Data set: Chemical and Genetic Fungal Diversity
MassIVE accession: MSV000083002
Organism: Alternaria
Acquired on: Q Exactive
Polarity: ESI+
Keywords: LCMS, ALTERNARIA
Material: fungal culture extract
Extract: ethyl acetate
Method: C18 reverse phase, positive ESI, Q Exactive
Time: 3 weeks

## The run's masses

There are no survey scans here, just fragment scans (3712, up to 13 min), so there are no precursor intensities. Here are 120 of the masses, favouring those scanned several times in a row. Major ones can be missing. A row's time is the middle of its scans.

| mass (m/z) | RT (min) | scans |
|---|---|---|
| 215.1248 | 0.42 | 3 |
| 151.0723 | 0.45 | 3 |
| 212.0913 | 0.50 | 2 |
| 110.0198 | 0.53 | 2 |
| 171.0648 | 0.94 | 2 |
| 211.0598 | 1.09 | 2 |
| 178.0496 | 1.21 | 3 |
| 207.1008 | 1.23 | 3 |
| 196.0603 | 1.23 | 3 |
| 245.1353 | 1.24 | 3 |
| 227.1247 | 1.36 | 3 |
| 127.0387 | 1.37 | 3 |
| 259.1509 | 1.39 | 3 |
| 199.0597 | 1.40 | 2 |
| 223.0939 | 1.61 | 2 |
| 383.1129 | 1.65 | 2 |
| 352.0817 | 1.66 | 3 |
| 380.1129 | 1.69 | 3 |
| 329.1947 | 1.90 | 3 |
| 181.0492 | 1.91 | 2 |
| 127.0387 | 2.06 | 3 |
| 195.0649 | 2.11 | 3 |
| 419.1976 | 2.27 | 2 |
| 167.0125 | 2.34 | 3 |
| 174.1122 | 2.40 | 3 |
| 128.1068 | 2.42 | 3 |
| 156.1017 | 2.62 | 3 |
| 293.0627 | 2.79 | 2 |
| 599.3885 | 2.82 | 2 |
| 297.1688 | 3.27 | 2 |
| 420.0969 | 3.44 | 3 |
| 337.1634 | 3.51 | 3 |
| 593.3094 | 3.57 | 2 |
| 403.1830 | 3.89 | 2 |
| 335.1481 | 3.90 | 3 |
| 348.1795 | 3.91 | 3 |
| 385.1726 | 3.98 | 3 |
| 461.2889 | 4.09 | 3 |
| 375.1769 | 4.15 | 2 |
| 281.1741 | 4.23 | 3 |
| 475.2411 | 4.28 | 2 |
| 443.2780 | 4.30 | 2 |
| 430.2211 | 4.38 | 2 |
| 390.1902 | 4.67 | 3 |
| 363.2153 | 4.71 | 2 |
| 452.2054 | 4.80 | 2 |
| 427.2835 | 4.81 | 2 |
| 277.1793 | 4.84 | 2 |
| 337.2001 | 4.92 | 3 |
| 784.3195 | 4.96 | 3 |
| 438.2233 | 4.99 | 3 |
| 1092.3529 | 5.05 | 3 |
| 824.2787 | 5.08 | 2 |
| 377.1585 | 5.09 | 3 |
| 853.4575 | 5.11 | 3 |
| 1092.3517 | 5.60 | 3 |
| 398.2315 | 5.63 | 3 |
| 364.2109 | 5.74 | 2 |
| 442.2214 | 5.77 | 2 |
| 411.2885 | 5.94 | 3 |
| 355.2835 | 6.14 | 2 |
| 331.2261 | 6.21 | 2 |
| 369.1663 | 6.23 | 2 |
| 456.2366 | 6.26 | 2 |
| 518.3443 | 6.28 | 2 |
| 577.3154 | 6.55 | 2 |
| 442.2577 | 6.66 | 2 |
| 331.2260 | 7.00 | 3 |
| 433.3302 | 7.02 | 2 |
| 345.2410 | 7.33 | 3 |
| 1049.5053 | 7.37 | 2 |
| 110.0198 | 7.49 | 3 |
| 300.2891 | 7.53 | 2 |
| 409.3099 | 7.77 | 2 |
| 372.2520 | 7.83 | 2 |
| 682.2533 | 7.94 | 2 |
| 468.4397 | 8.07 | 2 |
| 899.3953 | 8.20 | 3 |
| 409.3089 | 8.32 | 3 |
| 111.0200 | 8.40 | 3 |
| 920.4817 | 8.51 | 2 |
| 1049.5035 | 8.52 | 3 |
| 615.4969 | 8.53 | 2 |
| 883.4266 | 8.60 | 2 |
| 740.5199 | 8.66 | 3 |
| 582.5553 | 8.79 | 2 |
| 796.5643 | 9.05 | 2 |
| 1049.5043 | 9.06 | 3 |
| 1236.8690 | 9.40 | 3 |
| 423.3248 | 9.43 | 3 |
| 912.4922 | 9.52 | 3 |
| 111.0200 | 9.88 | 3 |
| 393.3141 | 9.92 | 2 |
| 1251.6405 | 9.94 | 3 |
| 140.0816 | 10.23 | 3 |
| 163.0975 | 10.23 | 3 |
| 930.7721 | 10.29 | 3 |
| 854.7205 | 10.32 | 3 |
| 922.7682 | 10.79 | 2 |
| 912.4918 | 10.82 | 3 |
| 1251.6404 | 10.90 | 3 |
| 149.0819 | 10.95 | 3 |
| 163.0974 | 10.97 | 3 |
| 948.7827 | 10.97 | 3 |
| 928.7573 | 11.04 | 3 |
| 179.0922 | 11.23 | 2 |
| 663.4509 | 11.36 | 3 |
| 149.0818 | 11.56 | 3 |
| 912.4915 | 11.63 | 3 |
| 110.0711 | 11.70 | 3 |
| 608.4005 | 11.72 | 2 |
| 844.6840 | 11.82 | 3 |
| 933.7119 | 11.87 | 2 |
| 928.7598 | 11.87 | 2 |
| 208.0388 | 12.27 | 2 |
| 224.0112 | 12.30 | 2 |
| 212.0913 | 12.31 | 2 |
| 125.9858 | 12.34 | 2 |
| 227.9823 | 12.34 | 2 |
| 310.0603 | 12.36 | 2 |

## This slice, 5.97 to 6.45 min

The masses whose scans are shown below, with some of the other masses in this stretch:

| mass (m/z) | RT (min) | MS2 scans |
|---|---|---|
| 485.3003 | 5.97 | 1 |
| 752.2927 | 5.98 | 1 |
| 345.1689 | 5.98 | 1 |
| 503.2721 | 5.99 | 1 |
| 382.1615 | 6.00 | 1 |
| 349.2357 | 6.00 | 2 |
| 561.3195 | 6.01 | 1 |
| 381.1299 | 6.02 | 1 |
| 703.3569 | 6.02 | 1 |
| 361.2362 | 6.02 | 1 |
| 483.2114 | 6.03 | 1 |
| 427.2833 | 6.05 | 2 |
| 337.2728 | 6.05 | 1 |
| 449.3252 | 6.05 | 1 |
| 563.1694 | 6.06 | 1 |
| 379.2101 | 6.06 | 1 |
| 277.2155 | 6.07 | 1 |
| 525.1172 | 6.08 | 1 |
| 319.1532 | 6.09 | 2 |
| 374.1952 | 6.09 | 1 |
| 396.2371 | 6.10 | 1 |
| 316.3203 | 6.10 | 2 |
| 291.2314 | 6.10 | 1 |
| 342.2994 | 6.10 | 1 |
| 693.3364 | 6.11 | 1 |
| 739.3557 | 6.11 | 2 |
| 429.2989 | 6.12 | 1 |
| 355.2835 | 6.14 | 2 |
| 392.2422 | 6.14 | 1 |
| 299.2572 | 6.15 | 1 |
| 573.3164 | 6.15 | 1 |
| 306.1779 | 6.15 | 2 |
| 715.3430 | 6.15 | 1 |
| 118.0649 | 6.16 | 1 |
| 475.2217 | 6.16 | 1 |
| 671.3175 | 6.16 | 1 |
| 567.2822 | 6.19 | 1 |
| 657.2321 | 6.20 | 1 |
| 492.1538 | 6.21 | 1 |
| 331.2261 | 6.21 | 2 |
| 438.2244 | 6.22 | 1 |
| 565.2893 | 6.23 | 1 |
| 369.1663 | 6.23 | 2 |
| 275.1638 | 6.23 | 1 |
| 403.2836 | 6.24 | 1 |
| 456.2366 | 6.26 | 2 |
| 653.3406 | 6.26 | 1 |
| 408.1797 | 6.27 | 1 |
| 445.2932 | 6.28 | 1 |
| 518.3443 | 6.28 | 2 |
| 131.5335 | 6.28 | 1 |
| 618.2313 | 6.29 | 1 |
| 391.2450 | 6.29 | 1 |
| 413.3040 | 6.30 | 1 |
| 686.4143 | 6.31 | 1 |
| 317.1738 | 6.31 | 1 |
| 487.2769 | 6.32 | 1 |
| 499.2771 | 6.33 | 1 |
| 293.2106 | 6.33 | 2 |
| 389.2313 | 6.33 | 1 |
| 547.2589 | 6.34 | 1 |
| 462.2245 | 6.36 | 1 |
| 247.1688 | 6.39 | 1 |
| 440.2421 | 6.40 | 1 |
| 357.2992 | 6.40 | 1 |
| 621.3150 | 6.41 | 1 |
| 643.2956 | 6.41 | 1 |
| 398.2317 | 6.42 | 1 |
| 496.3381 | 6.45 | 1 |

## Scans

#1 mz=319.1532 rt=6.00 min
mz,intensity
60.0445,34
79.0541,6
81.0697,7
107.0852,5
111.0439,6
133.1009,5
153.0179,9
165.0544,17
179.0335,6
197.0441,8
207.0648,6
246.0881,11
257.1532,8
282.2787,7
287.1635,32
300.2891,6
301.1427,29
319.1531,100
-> Tentative composition C18H23O5+.
Annotated peaks: 319.1531 C18H23O5+ (precursor); 301.1427 C18H21O4+; 257.1532 C17H21O2+; 246.0881 C14H14O4+•; 207.0648 C11H11O4+; 197.0441 C9H9O5+; 179.0335 C9H7O4+; 165.0544 C9H9O3+; 153.0179 C7H5O4+; 133.1009 C10H13+; 111.0439 C6H7O2+; 107.0852 C8H11+; 81.0697 C6H9+; 79.0541 C6H7+

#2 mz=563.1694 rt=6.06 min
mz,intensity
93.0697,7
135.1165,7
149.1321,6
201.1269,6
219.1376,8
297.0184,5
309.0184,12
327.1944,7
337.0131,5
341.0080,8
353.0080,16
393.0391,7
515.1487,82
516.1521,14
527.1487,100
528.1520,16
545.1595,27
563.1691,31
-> Mass differences fit H2O to 545.1595, 2 H2O to 527.1487. Fragments with one fitting formula: 149.1321 C11H17+, 135.1165 C10H15+, 93.0697 C7H9+.

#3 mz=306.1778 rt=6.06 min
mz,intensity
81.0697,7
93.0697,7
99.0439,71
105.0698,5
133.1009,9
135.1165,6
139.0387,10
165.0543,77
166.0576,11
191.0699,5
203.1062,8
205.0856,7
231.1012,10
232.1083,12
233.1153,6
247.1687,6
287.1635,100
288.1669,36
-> Fragments with one fitting formula: 139.0387 C7H7O3+, 135.1165 C10H15+, 133.1009 C10H13+, 99.0439 C5H7O2+, 93.0697 C7H9+, 81.0697 C6H9+.

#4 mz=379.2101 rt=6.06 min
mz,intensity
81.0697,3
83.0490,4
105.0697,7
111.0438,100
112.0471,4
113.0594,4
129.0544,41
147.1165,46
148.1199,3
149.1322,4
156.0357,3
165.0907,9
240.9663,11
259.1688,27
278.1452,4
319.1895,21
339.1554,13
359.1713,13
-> C21H31O6+; most likely C21H30O6 as [M+H]+. No structure assigned.
Annotated peaks: 319.1895 C19H27O4+; 259.1688 C17H23O2+; 165.0907 C10H13O2+; 149.1322 C11H17+; 147.1165 C11H15+; 129.0544 C6H9O3+; 111.0438 C6H7O2+; 105.0697 C8H9+; 83.0490 C5H7O+

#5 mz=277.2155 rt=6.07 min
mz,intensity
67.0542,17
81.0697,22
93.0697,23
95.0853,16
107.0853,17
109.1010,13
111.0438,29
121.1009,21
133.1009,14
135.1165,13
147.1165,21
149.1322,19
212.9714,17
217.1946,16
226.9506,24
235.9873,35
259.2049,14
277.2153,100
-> Ion formula C18H29O2+; adduct and structure open.
Annotated peaks: 277.2153 C18H29O2+ (precursor); 259.2049 C18H27O+; 217.1946 C16H25+; 149.1322 C11H17+; 147.1165 C11H15+; 135.1165 C10H15+; 133.1009 C10H13+; 121.1009 C9H13+; 111.0438 C6H7O2+; 109.1010 C8H13+; 107.0853 C8H11+; 95.0853 C7H11+; 93.0697 C7H9+; 81.0697 C6H9+; 67.0542 C5H7+

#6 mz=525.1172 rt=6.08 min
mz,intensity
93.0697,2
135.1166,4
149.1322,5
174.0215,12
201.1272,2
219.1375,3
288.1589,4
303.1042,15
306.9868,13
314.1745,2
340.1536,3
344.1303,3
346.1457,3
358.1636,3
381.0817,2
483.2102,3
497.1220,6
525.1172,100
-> Mass differences fit CO to 497.1220. Fragments with one fitting formula: 149.1322 C11H17+, 135.1166 C10H15+, 93.0697 C7H9+. Formula candidates: C22H25N2O11S+ 0.24.

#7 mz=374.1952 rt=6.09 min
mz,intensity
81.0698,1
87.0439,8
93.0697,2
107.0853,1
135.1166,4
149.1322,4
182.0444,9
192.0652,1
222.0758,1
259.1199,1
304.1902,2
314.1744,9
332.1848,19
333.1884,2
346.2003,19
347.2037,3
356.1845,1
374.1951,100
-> Ion formula C21H28NO5+; adduct and structure open.
Annotated peaks: 374.1951 C21H28NO5+ (precursor); 356.1845 C21H26NO4+; 346.2003 C20H28NO4+; 332.1848 C19H26NO4+; 314.1744 C19H24NO3+; 304.1902 C18H26NO3+; 222.0758 C11H12NO4+; 192.0652 C10H10NO3+; 182.0444 C8H8NO4+; 149.1322 C11H17+; 135.1166 C10H15+; 107.0853 C8H11+; 93.0697 C7H9+; 87.0439 C4H7O2+; 81.0698 C6H9+

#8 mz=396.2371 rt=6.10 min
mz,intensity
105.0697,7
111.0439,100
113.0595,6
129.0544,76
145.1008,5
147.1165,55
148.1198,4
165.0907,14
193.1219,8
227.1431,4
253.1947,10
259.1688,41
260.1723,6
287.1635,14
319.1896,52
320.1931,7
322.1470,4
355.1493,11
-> Appears at about the same time as scan 4, and together they fit one molecule, C21H30O6, as [M+H]+ there and [M+NH4]+ here. So this ion is probably C21H34NO6+.
Annotated peaks: 319.1896 C19H27O4+; 287.1635 C18H23O3+; 259.1688 C17H23O2+; 253.1947 C19H25+; 193.1219 C12H17O2+; 165.0907 C10H13O2+; 147.1165 C11H15+; 145.1008 C11H13+; 129.0544 C6H9O3+; 113.0595 C6H9O2+; 111.0439 C6H7O2+; 105.0697 C8H9+

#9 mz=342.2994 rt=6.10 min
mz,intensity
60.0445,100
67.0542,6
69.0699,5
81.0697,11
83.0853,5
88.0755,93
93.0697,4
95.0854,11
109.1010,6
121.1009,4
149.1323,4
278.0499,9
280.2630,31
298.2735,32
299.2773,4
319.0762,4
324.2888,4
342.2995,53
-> Tentative composition C20H40NO3+.
Annotated peaks: 342.2995 C20H40NO3+ (precursor); 298.2735 C18H36NO2+; 280.2630 C18H34NO+; 109.1010 C8H13+; 95.0854 C7H11+; 93.0697 C7H9+; 88.0755 C4H10NO+; 83.0853 C6H11+; 81.0697 C6H9+; 69.0699 C5H9+; 67.0542 C5H7+; 60.0445 C2H6NO+

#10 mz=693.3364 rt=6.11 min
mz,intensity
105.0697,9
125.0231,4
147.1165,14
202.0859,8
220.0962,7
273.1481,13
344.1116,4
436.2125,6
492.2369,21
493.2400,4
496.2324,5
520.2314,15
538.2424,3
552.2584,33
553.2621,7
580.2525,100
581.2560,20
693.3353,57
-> Fragments with one fitting formula: 147.1165 C11H15+, 105.0697 C8H9+.

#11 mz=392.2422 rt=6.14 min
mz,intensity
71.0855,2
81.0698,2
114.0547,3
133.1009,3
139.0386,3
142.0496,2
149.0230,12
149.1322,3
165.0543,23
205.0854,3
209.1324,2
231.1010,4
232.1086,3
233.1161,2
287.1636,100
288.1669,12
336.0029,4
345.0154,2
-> C22H34NO5+; most likely C22H30O5 as [M+NH4]+. No structure assigned.
Annotated peaks: 287.1636 C18H23O3+; 165.0543 C9H9O3+; 149.0230 C8H5O3+

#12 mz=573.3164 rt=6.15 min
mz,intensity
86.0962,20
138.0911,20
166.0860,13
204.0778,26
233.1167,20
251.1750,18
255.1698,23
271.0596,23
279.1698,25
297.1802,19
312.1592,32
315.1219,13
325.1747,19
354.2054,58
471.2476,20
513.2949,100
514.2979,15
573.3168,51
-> C31H45N2O8+; most likely C31H44N2O8 as [M+H]+. No structure assigned.
Annotated peaks: 573.3168 C31H45N2O8+ (precursor); 513.2949 C29H41N2O6+; 471.2476 C26H35N2O6+; 354.2054 C22H28NO3+; 325.1747 C16H25N2O5+; 315.1219 C18H19O5+; 312.1592 C19H22NO3+; 297.1802 C15H25N2O4+; 279.1698 C15H23N2O3+; 271.0596 C15H11O5+; 255.1698 C13H23N2O3+; 251.1750 C14H23N2O2+; 233.1167 C14H17O3+; 204.0778 C12H12O3+•; 166.0860 C9H12NO2+; 138.0911 C8H12NO+; 86.0962 C5H12N+

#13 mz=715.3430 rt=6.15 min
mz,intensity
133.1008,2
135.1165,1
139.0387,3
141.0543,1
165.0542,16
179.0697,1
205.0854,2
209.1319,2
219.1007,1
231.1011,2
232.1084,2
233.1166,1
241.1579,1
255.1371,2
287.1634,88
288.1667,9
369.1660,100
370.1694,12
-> Tentative composition C40H52NaO10+.
Annotated peaks: 369.1660 C20H26NaO5+; 287.1634 C18H23O3+; 165.0542 C9H9O3+

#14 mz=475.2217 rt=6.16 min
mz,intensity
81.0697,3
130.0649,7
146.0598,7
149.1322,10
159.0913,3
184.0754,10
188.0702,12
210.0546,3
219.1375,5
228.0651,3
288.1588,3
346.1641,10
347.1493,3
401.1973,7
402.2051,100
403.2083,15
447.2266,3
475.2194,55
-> C28H31N2O5+; most likely C28H30N2O5 as [M+H]+. No structure assigned.
Annotated peaks: 475.2194 C28H31N2O5+ (precursor); 402.2051 C26H28NO3+; 346.1641 C19H24NO5+; 219.1375 C14H19O2+; 188.0702 C11H10NO2+; 184.0754 C12H10NO+; 149.1322 C11H17+; 146.0598 C9H8NO+; 130.0649 C9H8N+

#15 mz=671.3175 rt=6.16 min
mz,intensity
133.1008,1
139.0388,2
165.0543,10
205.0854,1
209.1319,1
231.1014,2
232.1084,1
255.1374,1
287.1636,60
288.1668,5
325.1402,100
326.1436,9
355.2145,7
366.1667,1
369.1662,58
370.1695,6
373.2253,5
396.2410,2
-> Tentative composition C38H48NaO9+.
Annotated peaks: 369.1662 C20H26NaO5+; 325.1402 C18H22NaO4+; 287.1636 C18H23O3+; 165.0543 C9H9O3+

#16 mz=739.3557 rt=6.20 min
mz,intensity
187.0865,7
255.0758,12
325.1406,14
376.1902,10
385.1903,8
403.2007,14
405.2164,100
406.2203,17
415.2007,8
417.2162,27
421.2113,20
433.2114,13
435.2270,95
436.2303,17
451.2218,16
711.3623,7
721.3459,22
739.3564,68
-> Mass differences fit H2O to 721.3459. Formula candidates: C41H50F3N2O7+ 0.85; C41H52N2NaO9+ 0.14. The first would be C41H49F3N2O7 as [M+H]+. If C41H50F3N2O7+: fragment formulas: 721.3459 C41H48F3N2O6+, 711.3623 C40H50F3N2O6+, 255.0758 C14H11N2O3+.

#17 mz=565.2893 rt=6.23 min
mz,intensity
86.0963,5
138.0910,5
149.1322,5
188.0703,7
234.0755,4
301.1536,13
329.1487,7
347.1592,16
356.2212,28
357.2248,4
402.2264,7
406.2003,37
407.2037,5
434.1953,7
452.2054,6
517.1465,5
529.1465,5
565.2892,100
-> Formula candidates: C32H41N2O7+ 0.85. The first would be C32H40N2O7 as [M+H]+. If C32H41N2O7+: fragment formulas: 452.2054 C26H30NO6+, 434.1953 C26H28NO5+, 406.2003 C25H28NO4+, 402.2264 C23H32NO5+, 356.2212 C22H30NO3+, 347.1592 C18H23N2O5+, 329.1487 C18H21N2O4+, 301.1536 C17H21N2O3+, 234.0755 C12H12NO4+, 188.0703 C11H10NO2+, 149.1322 C11H17+, 138.0910 C8H12NO+, 86.0963 C5H12N+.

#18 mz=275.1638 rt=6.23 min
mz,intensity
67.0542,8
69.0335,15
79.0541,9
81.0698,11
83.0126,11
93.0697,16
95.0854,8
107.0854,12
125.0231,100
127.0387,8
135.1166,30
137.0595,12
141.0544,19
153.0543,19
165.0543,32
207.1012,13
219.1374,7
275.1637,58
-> Ion formula C17H23O3+; adduct and structure open.
Annotated peaks: 275.1637 C17H23O3+ (precursor); 219.1374 C14H19O2+; 207.1012 C12H15O3+; 165.0543 C9H9O3+; 153.0543 C8H9O3+; 141.0544 C7H9O3+; 137.0595 C8H9O2+; 135.1166 C10H15+; 127.0387 C6H7O3+; 125.0231 C6H5O3+; 107.0854 C8H11+; 95.0854 C7H11+; 93.0697 C7H9+; 83.0126 C4H3O2+; 81.0698 C6H9+; 79.0541 C6H7+; 69.0335 C4H5O+; 67.0542 C5H7+

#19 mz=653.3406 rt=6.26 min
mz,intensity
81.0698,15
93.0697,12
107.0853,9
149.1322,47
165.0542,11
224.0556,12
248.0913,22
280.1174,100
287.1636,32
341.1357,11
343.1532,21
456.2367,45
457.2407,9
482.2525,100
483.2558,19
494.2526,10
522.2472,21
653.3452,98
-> Fragments with one fitting formula: 149.1322 C11H17+, 107.0853 C8H11+, 93.0697 C7H9+, 81.0698 C6H9+.

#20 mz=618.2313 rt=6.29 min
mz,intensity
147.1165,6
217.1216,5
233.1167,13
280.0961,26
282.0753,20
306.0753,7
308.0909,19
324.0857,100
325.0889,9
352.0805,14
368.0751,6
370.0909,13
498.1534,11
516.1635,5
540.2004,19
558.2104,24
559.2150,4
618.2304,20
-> Mass differences fit C2H4O2 to 558.2104. Formula candidates: C34H36NO10+ 0.76. The first would be C34H35NO10 as [M+H]+. If C34H36NO10+: fragments: 558.2104 C32H32NO8+, 540.2004 C32H30NO7+, 516.1635 C29H26NO8+, 498.1534 C29H24NO7+, 370.0909 C19H16NO7+, 368.0751 C19H14NO7+, 352.0805 C19H14NO6+, 324.0857 C18H14NO5+, 308.0909 C18H14NO4+, 306.0753 C18H12NO4+, 282.0753 C16H12NO4+, 280.0961 C17H14NO3+, 233.1167 C14H17O3+, 217.1216 C14H17O2+, 147.1165 C11H15+.

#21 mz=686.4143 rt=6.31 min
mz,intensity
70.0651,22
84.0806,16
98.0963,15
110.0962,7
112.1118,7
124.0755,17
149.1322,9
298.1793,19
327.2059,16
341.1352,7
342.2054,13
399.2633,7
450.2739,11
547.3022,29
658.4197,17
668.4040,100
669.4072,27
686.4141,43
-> Mass differences fit H2O to 668.4040, CO to 658.4197. Formula candidates: C41H56N3O6+ 0.61. The first would be C41H55N3O6 as [M+H]+. If C41H56N3O6+: fragment formulas: 668.4040 C41H54N3O5+, 658.4197 C40H56N3O5+, 450.2739 C27H36N3O3+, 399.2633 C24H35N2O3+, 342.2054 C21H28NO3+, 327.2059 C20H27N2O2+, 298.1793 C19H24NO2+, 149.1322 C11H17+, 124.0755 C7H10NO+, 112.1118 C7H14N+, 110.0962 C7H12N+, 98.0963 C6H12N+, 84.0806 C5H10N+, 70.0651 C4H8N+.

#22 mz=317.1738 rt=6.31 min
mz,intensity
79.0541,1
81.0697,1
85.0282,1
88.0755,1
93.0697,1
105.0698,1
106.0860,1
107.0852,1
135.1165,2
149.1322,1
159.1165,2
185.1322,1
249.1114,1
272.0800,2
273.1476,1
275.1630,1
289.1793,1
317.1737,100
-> Tentative composition C19H25O4+. The call may need more than this one scan.
Annotated peaks: 317.1737 C19H25O4+ (precursor); 289.1793 C18H25O3+; 275.1630 C17H23O3+; 273.1476 C17H21O3+; 249.1114 C14H17O4+; 185.1322 C14H17+; 159.1165 C12H15+; 149.1322 C11H17+; 135.1165 C10H15+; 107.0852 C8H11+; 105.0698 C8H9+; 93.0697 C7H9+; 85.0282 C4H5O2+; 81.0697 C6H9+; 79.0541 C6H7+

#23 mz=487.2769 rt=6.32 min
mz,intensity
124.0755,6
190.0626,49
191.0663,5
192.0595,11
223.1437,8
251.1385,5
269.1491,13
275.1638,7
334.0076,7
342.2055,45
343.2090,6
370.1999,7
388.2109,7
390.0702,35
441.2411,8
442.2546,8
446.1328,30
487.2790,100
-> Mass differences fit CH3NO to 442.2546. Fragments with one fitting formula: 124.0755 C7H10NO+.

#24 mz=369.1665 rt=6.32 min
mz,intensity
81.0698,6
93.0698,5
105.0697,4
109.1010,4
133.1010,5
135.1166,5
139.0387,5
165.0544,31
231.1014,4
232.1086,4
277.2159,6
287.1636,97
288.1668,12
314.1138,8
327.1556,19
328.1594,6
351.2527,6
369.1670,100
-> C20H26NaO5+; most likely C20H26O5 as [M+Na]+. No structure assigned.
Annotated peaks: 369.1670 C20H26NaO5+ (precursor); 327.1556 C18H24NaO4+; 287.1636 C18H23O3+; 231.1014 C14H15O3+; 165.0544 C9H9O3+; 139.0387 C7H7O3+; 135.1166 C10H15+; 133.1010 C10H13+; 109.1010 C8H13+; 105.0697 C8H9+; 93.0698 C7H9+; 81.0698 C6H9+
Structure candidates for C20H26O5 [M+Na]+, most likely first: 9% COc1cc(C2C(C)C=CC3CCCCC32)oc(=O)c1COC(C)=O (in silico); 3% CC=CC=CCCCCC=Cc1cc(OC)c(COC(C)=O)c(=O)o1 (in silico); 88% something else

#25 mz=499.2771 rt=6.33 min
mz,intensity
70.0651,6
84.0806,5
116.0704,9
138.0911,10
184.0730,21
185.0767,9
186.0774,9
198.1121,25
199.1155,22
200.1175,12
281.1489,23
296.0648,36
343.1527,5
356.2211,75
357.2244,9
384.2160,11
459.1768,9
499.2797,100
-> C28H39N2O6+; most likely C28H38N2O6 as [M+H]+. No structure assigned. Likely class: Carboxylic acids and derivatives.
Annotated peaks: 499.2797 C28H39N2O6+ (precursor); 384.2160 C23H30NO4+; 356.2211 C22H30NO3+; 343.1527 C20H23O5+; 281.1489 C14H21N2O4+; 198.1121 C10H16NO3+; 186.0774 C11H10N2O+•; 138.0911 C8H12NO+; 116.0704 C5H10NO2+; 84.0806 C5H10N+; 70.0651 C4H8N+

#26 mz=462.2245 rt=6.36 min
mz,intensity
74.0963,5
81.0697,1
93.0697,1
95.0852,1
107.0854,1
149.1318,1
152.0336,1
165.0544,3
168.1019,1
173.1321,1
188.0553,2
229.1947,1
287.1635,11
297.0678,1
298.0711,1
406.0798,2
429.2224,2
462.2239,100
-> Formula candidates: C21H37NO8P+ 0.50. The first would be C21H36NO8P as [M+H]+. If C21H37NO8P+: fragment formulas: 287.1635 C18H23O3+, 229.1947 C17H25+, 188.0553 C7H10NO5+, 173.1321 C13H17+, 168.1019 C9H14NO2+, 165.0544 C9H9O3+, 152.0336 C7H6NO3+, 149.1318 C11H17+, 107.0854 C8H11+, 95.0852 C7H11+, 93.0697 C7H9+, 81.0697 C6H9+, 74.0963 C4H12N+.

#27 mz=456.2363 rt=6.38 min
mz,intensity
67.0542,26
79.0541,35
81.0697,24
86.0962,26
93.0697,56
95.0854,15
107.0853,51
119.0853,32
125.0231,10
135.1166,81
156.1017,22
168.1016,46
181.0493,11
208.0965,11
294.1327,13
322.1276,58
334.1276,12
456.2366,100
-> Tentative composition C26H34NO6+.
Annotated peaks: 456.2366 C26H34NO6+ (precursor); 334.1276 C17H20NO6+; 322.1276 C16H20NO6+; 294.1327 C15H20NO5+; 208.0965 C11H14NO3+; 181.0493 C9H9O4+; 168.1016 C9H14NO2+; 156.1017 C8H14NO2+; 135.1166 C10H15+; 125.0231 C6H5O3+; 119.0853 C9H11+; 107.0853 C8H11+; 95.0854 C7H11+; 93.0697 C7H9+; 86.0962 C5H12N+; 81.0697 C6H9+; 79.0541 C6H7+; 67.0542 C5H7+

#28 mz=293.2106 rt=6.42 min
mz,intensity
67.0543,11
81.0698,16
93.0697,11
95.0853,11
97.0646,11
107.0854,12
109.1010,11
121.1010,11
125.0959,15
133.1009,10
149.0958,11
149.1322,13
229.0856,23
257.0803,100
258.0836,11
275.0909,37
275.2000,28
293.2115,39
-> Ion formula C18H29O3+; adduct and structure open.

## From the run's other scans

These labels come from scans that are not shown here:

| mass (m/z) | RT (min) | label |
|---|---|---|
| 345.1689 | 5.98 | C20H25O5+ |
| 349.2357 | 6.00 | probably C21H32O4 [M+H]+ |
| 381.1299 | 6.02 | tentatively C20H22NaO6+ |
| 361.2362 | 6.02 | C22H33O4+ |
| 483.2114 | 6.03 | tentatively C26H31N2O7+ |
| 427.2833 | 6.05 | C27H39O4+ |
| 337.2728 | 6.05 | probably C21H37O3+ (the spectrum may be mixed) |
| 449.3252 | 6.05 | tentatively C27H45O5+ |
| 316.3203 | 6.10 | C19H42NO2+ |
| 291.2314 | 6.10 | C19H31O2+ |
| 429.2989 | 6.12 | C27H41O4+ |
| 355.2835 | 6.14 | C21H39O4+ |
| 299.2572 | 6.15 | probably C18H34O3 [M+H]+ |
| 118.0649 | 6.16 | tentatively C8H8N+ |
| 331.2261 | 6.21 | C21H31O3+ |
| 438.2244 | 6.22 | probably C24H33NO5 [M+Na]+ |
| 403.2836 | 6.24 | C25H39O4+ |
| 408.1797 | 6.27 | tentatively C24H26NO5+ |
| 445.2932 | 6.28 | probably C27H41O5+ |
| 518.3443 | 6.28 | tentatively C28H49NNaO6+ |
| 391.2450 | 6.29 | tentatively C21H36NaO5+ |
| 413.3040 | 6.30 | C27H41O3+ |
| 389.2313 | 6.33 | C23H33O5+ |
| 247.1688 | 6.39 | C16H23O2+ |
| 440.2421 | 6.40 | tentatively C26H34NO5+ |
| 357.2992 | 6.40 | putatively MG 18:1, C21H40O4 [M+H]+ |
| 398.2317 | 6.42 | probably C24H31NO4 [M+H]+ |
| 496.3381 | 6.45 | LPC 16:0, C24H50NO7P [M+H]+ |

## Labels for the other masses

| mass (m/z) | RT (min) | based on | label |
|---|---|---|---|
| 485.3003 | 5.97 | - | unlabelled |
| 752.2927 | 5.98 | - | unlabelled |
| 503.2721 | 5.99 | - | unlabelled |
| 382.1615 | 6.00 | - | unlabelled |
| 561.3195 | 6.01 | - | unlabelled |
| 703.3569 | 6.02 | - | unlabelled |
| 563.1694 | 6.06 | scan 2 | unlabelled |
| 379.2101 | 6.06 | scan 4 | probably C21H30O6 [M+H]+ |
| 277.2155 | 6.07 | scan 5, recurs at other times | C18H29O2+ (perhaps background, or a peak's tail) |
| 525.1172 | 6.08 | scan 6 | unlabelled |
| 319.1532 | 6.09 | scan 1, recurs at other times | tentatively C18H23O5+ (perhaps background, or a peak's tail) |
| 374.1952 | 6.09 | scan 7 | C21H28NO5+ |
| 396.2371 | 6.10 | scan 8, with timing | probably [M+NH4]+ of the molecule that gives 379.2101 (C21H30O6) |
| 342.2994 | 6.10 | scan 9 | tentatively C20H40NO3+ |
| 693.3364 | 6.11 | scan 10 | unlabelled |
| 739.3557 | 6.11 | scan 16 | unlabelled |
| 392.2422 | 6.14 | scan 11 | probably C22H30O5 [M+NH4]+ |
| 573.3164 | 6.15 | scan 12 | probably C31H44N2O8 [M+H]+ |
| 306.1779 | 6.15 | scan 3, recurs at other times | unlabelled (perhaps background, or a peak's tail) |
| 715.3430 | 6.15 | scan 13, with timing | probably [2M+Na]+ of the molecule that gives 369.1663 (C20H26O5) |
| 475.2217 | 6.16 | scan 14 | probably C28H30N2O5 [M+H]+ |
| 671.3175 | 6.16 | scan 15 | tentatively C38H48NaO9+ |
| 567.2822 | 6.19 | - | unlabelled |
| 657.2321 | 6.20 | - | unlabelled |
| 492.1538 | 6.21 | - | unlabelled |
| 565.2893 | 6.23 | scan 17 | unlabelled |
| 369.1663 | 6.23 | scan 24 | probably C20H26O5 [M+Na]+ |
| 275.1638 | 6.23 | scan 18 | C17H23O3+ |
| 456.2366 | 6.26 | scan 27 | tentatively C26H34NO6+ |
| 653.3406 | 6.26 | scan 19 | unlabelled |
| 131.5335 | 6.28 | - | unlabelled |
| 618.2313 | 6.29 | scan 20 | unlabelled |
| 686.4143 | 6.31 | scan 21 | unlabelled |
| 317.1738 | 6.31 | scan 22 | tentatively C19H25O4+ |
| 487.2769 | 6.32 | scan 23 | unlabelled |
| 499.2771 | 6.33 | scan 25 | probably C28H38N2O6 [M+H]+ |
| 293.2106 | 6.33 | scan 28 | probably C18H29O3+ |
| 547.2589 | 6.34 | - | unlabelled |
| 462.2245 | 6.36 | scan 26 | unlabelled |
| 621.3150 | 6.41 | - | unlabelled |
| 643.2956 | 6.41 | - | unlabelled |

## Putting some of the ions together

- At 6.06 min, 2 masses probably come from one molecule, C21H30O6: 379.2101 [M+H]+ and 396.2371 [M+NH4]+.
- At 6.23 min, 2 masses probably come from one molecule, C20H26O5: 369.1663 [M+Na]+ and 715.3430 [2M+Na]+.